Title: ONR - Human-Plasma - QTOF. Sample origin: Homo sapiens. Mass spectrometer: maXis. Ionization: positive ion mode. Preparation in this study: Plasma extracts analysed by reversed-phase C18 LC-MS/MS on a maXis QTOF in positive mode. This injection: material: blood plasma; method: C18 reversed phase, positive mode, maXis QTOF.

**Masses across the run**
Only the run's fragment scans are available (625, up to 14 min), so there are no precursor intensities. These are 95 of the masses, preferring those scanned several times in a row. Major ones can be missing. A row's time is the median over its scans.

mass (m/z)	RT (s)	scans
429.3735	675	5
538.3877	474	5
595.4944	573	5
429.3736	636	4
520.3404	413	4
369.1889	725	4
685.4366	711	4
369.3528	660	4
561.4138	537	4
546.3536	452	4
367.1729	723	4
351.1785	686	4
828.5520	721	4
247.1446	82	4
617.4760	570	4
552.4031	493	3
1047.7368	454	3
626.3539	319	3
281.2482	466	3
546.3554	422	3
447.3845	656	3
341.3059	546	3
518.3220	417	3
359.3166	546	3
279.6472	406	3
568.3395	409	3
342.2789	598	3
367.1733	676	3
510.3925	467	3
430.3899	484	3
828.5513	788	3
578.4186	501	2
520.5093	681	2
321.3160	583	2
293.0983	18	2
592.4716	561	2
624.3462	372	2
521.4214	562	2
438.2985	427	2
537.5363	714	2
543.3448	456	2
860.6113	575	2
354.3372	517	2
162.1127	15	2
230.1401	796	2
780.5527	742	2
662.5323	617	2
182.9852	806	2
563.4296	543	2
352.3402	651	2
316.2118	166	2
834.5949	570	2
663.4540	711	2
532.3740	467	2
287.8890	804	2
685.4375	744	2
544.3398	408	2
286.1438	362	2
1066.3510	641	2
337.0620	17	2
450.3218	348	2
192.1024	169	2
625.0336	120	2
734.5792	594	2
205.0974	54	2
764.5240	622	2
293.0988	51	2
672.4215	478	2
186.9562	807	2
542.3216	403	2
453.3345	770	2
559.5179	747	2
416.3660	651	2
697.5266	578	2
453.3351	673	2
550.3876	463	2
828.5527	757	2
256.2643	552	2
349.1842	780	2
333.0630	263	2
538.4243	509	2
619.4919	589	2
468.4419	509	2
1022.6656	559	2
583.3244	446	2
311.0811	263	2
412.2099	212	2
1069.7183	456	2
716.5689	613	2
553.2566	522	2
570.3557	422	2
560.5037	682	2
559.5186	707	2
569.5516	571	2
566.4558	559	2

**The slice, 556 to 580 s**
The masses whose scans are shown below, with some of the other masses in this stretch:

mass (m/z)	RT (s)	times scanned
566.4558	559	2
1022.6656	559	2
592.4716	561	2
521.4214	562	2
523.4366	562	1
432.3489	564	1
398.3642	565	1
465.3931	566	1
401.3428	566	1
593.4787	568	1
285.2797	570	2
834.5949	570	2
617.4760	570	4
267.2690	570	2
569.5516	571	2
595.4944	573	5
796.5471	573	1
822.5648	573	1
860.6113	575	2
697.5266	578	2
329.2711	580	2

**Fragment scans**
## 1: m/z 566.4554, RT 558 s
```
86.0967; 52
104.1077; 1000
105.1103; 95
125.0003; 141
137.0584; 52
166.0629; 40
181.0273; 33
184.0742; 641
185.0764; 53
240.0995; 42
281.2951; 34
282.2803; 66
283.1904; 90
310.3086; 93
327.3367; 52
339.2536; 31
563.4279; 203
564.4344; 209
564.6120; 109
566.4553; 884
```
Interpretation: Probably PC O-22:0, C30H64NO6P, as [M+H]+.
Annotated peaks:
  m/z 86.0967 C5H12N+
  m/z 104.1077 C5H14NO+
  m/z 125.0003 C2H6O4P+
  m/z 166.0629 C5H13NO3P+
  m/z 240.0995 C8H19NO5P+
  m/z 282.2803 C18H36NO+
  m/z 566.4553 C30H65NO6P+ precursor

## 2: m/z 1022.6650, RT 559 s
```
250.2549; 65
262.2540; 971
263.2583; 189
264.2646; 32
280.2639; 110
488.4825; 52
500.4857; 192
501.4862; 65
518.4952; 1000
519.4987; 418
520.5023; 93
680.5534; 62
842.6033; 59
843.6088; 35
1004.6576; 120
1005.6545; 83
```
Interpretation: Likely formula C52H95NO18 ([M+H]+, ion C52H96NO18+).
Annotated peaks:
  m/z 262.2540 C18H32N+
  m/z 280.2639 C18H34NO+
  m/z 488.4825 C33H62NO+
  m/z 500.4857 C34H62NO+
  m/z 518.4952 C34H64NO2+
  m/z 842.6033 C46H84NO12+
  m/z 1004.6576 C52H94NO17+
Candidates for C52H95NO18 [M+H]+, with the chance of each:
  CCCCCCCCCC=CCCC=CC(O)C(COC1OC(CO)C(OC2OC(CO)C(OC3OC(CO)C(O)C(O)C3O)C(O)C2O)C(O)C1O)NC(=O)CCCCCCCCCCCCCCC (10%)
  none of these (90%)

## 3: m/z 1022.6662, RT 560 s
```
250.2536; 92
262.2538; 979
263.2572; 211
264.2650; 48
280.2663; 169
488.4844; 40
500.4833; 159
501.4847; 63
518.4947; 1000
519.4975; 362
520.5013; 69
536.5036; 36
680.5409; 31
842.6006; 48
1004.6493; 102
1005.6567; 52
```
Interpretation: Likely formula C52H95NO18 ([M+H]+, ion C52H96NO18+). Likely class: Sphingolipids.
Annotated peaks:
  m/z 250.2536 C17H32N+
  m/z 262.2538 C18H32N+
  m/z 488.4844 C33H62NO+
  m/z 500.4833 C34H62NO+
  m/z 518.4947 C34H64NO2+
  m/z 842.6006 C46H84NO12+
Candidates for C52H95NO18 [M+H]+, with the chance of each:
  CCCCCCCCCC=CCCC=CC(O)C(COC1OC(CO)C(OC2OC(CO)C(OC3OC(CO)C(O)C(O)C3O)C(O)C2O)C(O)C1O)NC(=O)CCCCCCCCCCCCCCC (10%)
  none of these (90%)

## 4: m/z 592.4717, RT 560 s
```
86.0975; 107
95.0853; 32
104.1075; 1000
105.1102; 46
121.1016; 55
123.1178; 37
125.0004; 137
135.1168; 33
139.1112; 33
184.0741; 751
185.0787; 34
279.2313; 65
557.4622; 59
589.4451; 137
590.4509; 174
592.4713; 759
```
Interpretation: Tentatively the lipid LPC O-24:1 (C32H66NO6P, [M+H]+).
Annotated peaks:
  m/z 86.0975 C5H12N+
  m/z 104.1075 C5H14NO+
  m/z 121.1016 C9H13+
  m/z 125.0004 C2H6O4P+
  m/z 592.4713 C32H67NO6P+ precursor

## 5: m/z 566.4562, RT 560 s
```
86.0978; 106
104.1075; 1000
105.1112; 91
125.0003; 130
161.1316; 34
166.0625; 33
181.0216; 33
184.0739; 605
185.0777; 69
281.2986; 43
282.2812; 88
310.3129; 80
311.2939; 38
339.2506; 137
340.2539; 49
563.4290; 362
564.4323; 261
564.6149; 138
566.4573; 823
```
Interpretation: Probably PC O-22:0, C30H64NO6P, as [M+H]+.
Annotated peaks:
  m/z 104.1075 C5H14NO+
  m/z 125.0003 C2H6O4P+
  m/z 566.4573 C30H65NO6P+ precursor

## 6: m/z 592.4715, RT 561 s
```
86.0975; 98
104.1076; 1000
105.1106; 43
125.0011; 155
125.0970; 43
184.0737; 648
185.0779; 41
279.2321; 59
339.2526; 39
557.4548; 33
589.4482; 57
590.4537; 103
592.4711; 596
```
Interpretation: Probably LPC O-24:1, C32H66NO6P, as [M+H]+.
Annotated peaks:
  m/z 86.0975 C5H12N+
  m/z 104.1076 C5H14NO+
  m/z 125.0011 C2H6O4P+
  m/z 125.0970 C8H13O+
  m/z 279.2321 C18H31O2+
  m/z 592.4711 C32H67NO6P+ precursor

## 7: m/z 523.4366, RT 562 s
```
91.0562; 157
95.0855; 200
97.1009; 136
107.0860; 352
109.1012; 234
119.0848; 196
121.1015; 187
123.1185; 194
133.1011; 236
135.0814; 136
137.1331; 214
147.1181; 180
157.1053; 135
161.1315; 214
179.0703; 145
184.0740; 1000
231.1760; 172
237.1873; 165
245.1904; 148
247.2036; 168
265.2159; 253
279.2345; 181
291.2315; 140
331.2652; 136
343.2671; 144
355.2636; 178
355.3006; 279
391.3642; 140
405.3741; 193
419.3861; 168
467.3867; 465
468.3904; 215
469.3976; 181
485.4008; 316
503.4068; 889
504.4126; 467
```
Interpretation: Small ions: 137.1331 C10H17+, 135.0814 C9H11O+, 133.1011 C10H13+, 121.1015 C9H13+, 109.1012 C8H13+, 107.0860 C8H11+, 95.0855 C7H11+. No confident formula. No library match.

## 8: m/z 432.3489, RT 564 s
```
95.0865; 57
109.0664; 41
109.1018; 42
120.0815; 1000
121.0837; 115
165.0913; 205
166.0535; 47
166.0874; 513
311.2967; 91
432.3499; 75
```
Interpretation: Likely N-Stearoyl phenylalanine, CCCCCCCCCCCCCCCCCC(=O)NC(Cc1ccccc1)C(=O)O or a close isomer (C27H45NO3, [M+H]+).
Annotated peaks:
  m/z 95.0865 C7H11+
  m/z 109.1018 C8H13+
  m/z 120.0815 C8H10N+
  m/z 165.0913 C10H13O2+
  m/z 166.0874 C9H12NO2+
  m/z 311.2967 C20H39O2+
  m/z 432.3499 C27H46NO3+ precursor

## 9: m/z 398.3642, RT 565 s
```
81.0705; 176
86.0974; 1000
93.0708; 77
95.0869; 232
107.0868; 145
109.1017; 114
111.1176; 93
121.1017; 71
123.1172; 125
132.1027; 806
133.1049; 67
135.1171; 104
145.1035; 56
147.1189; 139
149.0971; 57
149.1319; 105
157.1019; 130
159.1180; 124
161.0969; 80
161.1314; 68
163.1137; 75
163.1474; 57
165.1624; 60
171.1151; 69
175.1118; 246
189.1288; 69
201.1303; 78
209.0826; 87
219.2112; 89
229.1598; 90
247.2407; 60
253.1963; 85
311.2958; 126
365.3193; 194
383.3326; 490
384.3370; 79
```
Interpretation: Likely 4-methyl-2-(octadecanoylamino)pentanoic acid, CCCCCCCCCCCCCCCCCC(=O)NC(CC(C)C)C(=O)O or a close isomer (C24H47NO3, [M+H]+). Likely class: Carboxylic acids and derivatives.
Annotated peaks:
  m/z 81.0705 C6H9+
  m/z 86.0974 C5H12N+
  m/z 93.0708 C7H9+
  m/z 107.0868 C8H11+
  m/z 109.1017 C8H13+
  m/z 111.1176 C8H15+
  m/z 121.1017 C9H13+
  m/z 123.1172 C9H15+
  m/z 132.1027 C6H14NO2+
  m/z 135.1171 C10H15+
  m/z 149.0971 C10H13O+
  m/z 157.1019 C12H13+
  m/z 159.1180 C12H15+
  m/z 161.0969 C11H13O+
  m/z 175.1118 C12H15O+
  m/z 189.1288 C13H17O+
  m/z 311.2958 C20H39O2+
Candidates for C24H47NO3 [M+H]+, with the chance of each:
  4-methyl-2-(octadecanoylamino)pentanoic acid, CCCCCCCCCCCCCCCCCC(=O)NC(CC(C)C)C(=O)O (34%)
  none of these (66%)

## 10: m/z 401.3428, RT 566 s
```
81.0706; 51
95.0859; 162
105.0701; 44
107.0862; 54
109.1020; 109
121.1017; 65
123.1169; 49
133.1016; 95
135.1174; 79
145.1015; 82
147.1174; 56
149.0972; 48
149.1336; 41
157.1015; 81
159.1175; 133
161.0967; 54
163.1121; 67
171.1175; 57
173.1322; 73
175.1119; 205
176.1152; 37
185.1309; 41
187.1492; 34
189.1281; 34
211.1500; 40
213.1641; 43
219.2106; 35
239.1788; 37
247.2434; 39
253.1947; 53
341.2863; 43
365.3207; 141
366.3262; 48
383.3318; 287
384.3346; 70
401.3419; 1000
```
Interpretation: Likely formula C27H44O2 ([M+H]+, ion C27H45O2+).
Annotated peaks:
  m/z 81.0706 C6H9+
  m/z 95.0859 C7H11+
  m/z 105.0701 C8H9+
  m/z 107.0862 C8H11+
  m/z 109.1020 C8H13+
  m/z 121.1017 C9H13+
  m/z 123.1169 C9H15+
  m/z 133.1016 C10H13+
  m/z 135.1174 C10H15+
  m/z 145.1015 C11H13+
  m/z 147.1174 C11H15+
  m/z 149.0972 C10H13O+
  m/z 149.1336 C11H17+
  m/z 157.1015 C12H13+
  m/z 159.1175 C12H15+
  m/z 161.0967 C11H13O+
  m/z 163.1121 C11H15O+
  m/z 171.1175 C13H15+
  m/z 173.1322 C13H17+
  m/z 175.1119 C12H15O+
  m/z 187.1492 C14H19+
  m/z 189.1281 C13H17O+
  m/z 213.1641 C16H21+
  m/z 219.2106 C16H27+
  m/z 247.2434 C18H31+
  m/z 341.2863 C24H37O+
  m/z 365.3207 C27H41+
  m/z 383.3318 C27H43O+
  m/z 401.3419 C27H45O2+ precursor
Candidates for C27H44O2 [M+H]+, with the chance of each:
  7-Oxocholesterol, CC(C)CCCC(C)C1CCC2C3C(=O)C=C4CC(O)CCC4(C)C3CCC12C (23%)
  CC(C)CCCC(C)C1CCC2C3C(C=O)=C4CC(O)CCC4(C)C3CCC12C (5%)
  alfacalcidol, C=C1C(=CC=C2CCCC3(C)C2CCC3C(C)CCCC(C)C)CC(O)CC1O (5%)
  CC(C)CCCC(C)C1CCC2C3C(=O)C=C4CCCC(O)C4(C)C3CCC12C (4%)
  none of these (63%)

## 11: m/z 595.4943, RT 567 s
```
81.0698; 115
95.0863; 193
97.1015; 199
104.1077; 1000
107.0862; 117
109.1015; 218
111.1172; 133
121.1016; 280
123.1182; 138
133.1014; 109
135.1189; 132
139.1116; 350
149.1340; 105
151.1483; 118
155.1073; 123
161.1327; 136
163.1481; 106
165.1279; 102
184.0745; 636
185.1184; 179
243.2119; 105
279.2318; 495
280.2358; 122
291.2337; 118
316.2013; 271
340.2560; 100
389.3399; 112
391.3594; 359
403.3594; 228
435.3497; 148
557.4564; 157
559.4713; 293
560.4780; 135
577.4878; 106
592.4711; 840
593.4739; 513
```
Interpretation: Small ions: 165.1279 C11H17O+, 163.1481 C12H19+, 161.1327 C12H17+, 155.1073 C9H15O2+, 151.1483 C11H19+, 133.1014 C10H13+, 121.1016 C9H13+, 111.1172 C8H15+, 109.1015 C8H13+, 107.0862 C8H11+, 104.1077 C5H14NO+, 97.1015 C7H13+, 95.0863 C7H11+, 81.0698 C6H9+. Often a marker: 104.1077 (choline); isomers are possible. No confident formula. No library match.

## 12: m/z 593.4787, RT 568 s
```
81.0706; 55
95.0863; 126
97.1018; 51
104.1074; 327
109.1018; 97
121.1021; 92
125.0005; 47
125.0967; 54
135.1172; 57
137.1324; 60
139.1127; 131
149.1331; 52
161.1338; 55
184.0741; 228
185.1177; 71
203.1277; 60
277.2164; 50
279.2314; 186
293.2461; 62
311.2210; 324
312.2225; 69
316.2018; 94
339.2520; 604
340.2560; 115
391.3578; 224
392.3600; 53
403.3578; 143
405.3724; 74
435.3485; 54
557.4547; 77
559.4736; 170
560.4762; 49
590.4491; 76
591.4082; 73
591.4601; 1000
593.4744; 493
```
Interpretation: Small ions: 149.1331 C11H17+, 139.1127 C9H15O+, 137.1324 C10H17+, 135.1172 C10H15+, 125.0967 C8H13O+, 121.1021 C9H13+, 109.1018 C8H13+, 104.1074 C5H14NO+, 97.1018 C7H13+, 95.0863 C7H11+, 81.0706 C6H9+. Often a marker: 104.1074 (choline); isomers are possible. No confident formula. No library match.

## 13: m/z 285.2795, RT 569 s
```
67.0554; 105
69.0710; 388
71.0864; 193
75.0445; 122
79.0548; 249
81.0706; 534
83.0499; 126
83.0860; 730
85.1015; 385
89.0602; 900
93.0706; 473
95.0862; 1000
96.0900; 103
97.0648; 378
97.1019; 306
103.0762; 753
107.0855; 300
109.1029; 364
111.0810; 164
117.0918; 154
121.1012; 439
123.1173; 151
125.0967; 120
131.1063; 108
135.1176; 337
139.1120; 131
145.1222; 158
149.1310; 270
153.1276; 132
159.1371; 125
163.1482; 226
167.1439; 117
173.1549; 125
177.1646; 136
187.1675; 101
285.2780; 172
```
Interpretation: Composition C18H37O2+; not identified further.
Annotated peaks:
  m/z 67.0554 C5H7+
  m/z 69.0710 C5H9+
  m/z 71.0864 C5H11+
  m/z 75.0445 C3H7O2+
  m/z 79.0548 C6H7+
  m/z 81.0706 C6H9+
  m/z 83.0499 C5H7O+
  m/z 83.0860 C6H11+
  m/z 85.1015 C6H13+
  m/z 93.0706 C7H9+
  m/z 95.0862 C7H11+
  m/z 97.0648 C6H9O+
  m/z 97.1019 C7H13+
  m/z 103.0762 C5H11O2+
  m/z 107.0855 C8H11+
  m/z 111.0810 C7H11O+
  m/z 117.0918 C6H13O2+
  m/z 121.1012 C9H13+
  m/z 123.1173 C9H15+
  m/z 125.0967 C8H13O+
  m/z 131.1063 C7H15O2+
  m/z 135.1176 C10H15+
  m/z 139.1120 C9H15O+
  m/z 145.1222 C8H17O2+
  m/z 153.1276 C10H17O+
  m/z 173.1549 C10H21O2+
  m/z 285.2780 C18H37O2+ precursor

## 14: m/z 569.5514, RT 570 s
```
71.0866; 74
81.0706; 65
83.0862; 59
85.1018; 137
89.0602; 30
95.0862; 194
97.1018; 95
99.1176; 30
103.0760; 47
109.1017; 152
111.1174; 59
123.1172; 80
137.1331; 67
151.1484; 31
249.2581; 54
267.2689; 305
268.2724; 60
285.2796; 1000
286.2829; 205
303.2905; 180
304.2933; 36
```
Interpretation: Composition C36H73O4+; not identified further.
Annotated peaks:
  m/z 71.0866 C5H11+
  m/z 81.0706 C6H9+
  m/z 83.0862 C6H11+
  m/z 85.1018 C6H13+
  m/z 95.0862 C7H11+
  m/z 97.1018 C7H13+
  m/z 103.0760 C5H11O2+
  m/z 109.1017 C8H13+
  m/z 111.1174 C8H15+
  m/z 123.1172 C9H15+
  m/z 137.1331 C10H17+
  m/z 249.2581 C18H33+
  m/z 267.2689 C18H35O+
  m/z 285.2796 C18H37O2+
  m/z 303.2905 C18H39O3+

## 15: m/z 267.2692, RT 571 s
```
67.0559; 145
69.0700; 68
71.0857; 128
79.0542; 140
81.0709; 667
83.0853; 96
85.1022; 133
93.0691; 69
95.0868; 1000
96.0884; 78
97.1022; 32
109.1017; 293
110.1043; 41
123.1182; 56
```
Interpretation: Composition C18H35O+; not identified further.
Annotated peaks:
  m/z 69.0700 C5H9+
  m/z 71.0857 C5H11+
  m/z 79.0542 C6H7+
  m/z 81.0709 C6H9+
  m/z 83.0853 C6H11+
  m/z 85.1022 C6H13+
  m/z 95.0868 C7H11+
  m/z 109.1017 C8H13+
  m/z 123.1182 C9H15+

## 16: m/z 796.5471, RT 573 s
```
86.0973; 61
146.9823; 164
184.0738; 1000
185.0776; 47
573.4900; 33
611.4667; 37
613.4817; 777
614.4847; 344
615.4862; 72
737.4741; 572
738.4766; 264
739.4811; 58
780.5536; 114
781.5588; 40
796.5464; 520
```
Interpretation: Tentative composition C42H80NNaO9P+.
Annotated peaks:
  m/z 86.0973 C5H12N+
  m/z 146.9823 C2H5NaO4P+
  m/z 737.4741 C39H71NaO9P+
  m/z 796.5464 C42H80NNaO9P+ precursor

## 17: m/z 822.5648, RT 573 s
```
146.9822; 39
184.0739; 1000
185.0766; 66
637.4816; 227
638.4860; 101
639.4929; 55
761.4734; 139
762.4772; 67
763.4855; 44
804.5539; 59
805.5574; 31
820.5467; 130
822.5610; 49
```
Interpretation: Tentatively the lipid PC 38:6;O (C46H80NO9P, [M+H]+).
Annotated peaks:
  m/z 637.4816 C34H70O8P+
  m/z 639.4929 C41H68O3P+
  m/z 804.5539 C46H79NO8P+
  m/z 822.5610 C46H81NO9P+ precursor

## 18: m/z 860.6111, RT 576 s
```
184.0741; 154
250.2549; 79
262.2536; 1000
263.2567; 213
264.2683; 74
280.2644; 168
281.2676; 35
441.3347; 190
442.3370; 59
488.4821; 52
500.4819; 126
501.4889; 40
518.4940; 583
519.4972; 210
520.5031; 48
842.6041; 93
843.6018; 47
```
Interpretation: Tentatively the lipid Hex2Cer 34:2;O2 (C46H85NO13, [M+H]+).
Annotated peaks:
  m/z 262.2536 C18H32N+
  m/z 280.2644 C18H34NO+
  m/z 501.4889 C31H65O4+
  m/z 518.4940 C34H64NO2+
  m/z 842.6041 C46H84NO12+

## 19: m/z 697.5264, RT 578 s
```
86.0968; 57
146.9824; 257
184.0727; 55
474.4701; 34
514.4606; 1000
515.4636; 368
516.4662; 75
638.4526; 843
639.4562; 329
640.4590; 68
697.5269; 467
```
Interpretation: [M+Na]+ of SM 32:1;O2, C37H75N2O6P.
Annotated peaks:
  m/z 86.0968 C5H12N+
  m/z 146.9824 C2H5NaO4P+
  m/z 514.4606 C32H61NNaO2+
  m/z 638.4526 C34H66NNaO6P+
  m/z 697.5269 C37H75N2NaO6P+ precursor

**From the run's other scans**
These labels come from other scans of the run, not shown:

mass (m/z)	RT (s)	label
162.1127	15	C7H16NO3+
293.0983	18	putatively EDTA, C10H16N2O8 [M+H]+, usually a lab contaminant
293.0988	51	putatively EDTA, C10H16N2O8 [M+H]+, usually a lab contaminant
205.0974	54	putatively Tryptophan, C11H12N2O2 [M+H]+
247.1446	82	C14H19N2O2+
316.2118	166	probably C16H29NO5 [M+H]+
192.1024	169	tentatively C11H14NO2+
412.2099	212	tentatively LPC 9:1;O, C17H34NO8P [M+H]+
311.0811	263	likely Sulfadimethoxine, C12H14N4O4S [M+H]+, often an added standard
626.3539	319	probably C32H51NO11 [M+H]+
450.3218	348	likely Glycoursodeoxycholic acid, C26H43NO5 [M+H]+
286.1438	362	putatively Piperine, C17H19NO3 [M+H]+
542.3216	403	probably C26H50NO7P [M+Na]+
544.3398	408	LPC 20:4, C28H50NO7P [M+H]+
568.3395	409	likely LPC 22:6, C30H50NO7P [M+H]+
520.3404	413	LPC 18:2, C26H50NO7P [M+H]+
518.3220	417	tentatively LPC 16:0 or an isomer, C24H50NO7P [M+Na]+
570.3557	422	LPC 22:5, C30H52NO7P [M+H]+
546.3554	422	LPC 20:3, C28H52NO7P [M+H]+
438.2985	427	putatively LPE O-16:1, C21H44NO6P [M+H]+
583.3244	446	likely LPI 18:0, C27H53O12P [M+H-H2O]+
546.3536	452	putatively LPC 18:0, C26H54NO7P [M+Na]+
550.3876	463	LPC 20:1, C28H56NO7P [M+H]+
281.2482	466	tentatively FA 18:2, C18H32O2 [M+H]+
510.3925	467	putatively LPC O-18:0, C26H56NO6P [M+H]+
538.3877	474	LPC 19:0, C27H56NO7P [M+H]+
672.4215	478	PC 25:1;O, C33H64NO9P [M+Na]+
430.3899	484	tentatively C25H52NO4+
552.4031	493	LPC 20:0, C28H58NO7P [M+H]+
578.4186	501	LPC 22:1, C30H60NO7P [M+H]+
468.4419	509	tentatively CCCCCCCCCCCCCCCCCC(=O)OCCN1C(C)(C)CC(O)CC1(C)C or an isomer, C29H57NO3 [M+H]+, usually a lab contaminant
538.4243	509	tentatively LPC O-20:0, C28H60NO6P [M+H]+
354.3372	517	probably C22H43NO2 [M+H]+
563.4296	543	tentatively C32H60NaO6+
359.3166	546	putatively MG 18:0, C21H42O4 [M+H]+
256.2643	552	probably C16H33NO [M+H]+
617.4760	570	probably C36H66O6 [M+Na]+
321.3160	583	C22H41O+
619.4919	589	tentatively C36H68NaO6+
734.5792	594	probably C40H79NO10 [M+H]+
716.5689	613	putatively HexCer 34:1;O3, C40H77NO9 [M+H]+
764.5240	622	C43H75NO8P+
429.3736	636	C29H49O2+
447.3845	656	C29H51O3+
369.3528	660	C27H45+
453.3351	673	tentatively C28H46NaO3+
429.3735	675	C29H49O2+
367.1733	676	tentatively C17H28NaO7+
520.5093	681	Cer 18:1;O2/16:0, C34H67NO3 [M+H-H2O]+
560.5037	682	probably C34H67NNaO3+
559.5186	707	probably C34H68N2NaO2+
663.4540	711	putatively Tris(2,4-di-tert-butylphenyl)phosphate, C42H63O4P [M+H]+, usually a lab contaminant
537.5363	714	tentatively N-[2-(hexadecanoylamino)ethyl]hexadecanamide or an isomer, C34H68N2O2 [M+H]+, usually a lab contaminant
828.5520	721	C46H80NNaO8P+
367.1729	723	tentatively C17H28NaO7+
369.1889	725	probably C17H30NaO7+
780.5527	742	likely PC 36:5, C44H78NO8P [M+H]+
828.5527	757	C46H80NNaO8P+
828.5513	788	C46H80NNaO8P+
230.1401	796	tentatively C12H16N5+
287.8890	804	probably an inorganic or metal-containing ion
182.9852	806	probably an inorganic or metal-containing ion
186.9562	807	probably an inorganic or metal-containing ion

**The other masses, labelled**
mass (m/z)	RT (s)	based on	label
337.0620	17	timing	probably [M+2Na-H]+ of the molecule that gives 293.0983 (putatively EDTA), usually a lab contaminant
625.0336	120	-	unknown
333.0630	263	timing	probably [M+Na]+ of the molecule that gives 311.0811 (likely Sulfadimethoxine), often an added standard
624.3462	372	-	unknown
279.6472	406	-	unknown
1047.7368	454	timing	probably [2M+H]+ of the molecule that gives 546.3536 (putatively LPC 18:0)
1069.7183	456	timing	probably [2M+Na]+ of the molecule that gives 546.3536 (putatively LPC 18:0)
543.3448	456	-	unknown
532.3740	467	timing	probably [M+Na]+ of the molecule that gives 510.3925 (putatively LPC O-18:0)
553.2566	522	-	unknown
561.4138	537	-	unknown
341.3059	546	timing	probably [M+H-H2O]+ of the molecule that gives 359.3166 (putatively MG 18:0)
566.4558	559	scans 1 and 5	likely PC O-22:0, C30H64NO6P [M+H]+
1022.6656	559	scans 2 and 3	probably C52H95NO18 [M+H]+
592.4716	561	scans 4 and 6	likely LPC O-24:1, C32H66NO6P [M+H]+
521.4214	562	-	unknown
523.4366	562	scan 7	unknown
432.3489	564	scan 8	likely N-Stearoyl phenylalanine or an isomer, C27H45NO3 [M+H]+
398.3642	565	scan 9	likely 4-methyl-2-(octadecanoylamino)pentanoic acid or an isomer, C24H47NO3 [M+H]+
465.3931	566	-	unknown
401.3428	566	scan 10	probably C27H44O2 [M+H]+
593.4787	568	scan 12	unknown
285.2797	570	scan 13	C18H37O2+
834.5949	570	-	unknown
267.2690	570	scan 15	C18H35O+
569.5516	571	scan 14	C36H73O4+
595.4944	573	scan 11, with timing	probably [M+H]+ of the molecule that gives 617.4760 (C36H66O6)
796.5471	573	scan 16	tentatively C42H80NNaO9P+
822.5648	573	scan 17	tentatively PC 38:6;O, C46H80NO9P [M+H]+
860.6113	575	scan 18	tentatively Hex2Cer 34:2;O2, C46H85NO13 [M+H]+
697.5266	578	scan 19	SM 32:1;O2, C37H75N2O6P [M+Na]+
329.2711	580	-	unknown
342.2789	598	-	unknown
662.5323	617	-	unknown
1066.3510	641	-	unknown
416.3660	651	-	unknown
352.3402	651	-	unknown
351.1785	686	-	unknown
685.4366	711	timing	probably [M+Na]+ of the molecule that gives 663.4540 (putatively Tris(2,4-di-tert-butylphenyl)phosphate), usually a lab contaminant
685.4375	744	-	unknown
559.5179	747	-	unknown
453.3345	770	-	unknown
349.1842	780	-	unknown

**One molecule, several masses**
- At 18 s, 2 masses probably come from one molecule, putatively EDTA (C10H16N2O8), usually a lab contaminant: 293.0983 [M+H]+ and 337.0620 [M+2Na-H]+.
- At 263 s, 2 masses probably come from one molecule, likely Sulfadimethoxine (C12H14N4O4S), often an added standard: 311.0811 [M+H]+ and 333.0630 [M+Na]+.
- At 452 s, 3 masses probably come from one molecule, putatively LPC 18:0 (C26H54NO7P): 546.3536 [M+Na]+, 1047.7368 [2M+H]+ and 1069.7183 [2M+Na]+.
- At 467 s, 2 masses probably come from one molecule, putatively LPC O-18:0 (C26H56NO6P): 510.3925 [M+H]+ and 532.3740 [M+Na]+.
- At 546 s, 2 masses probably come from one molecule, putatively MG 18:0 (C21H42O4): 359.3166 [M+H]+ and 341.3059 [M+H-H2O]+.
- At 570 s, 2 masses probably come from one molecule, C36H66O6: 617.4760 [M+Na]+ and 595.4944 [M+H]+.
- At 711 s, 2 masses probably come from one molecule, putatively Tris(2,4-di-tert-butylphenyl)phosphate (C42H63O4P), usually a lab contaminant: 663.4540 [M+H]+ and 685.4366 [M+Na]+.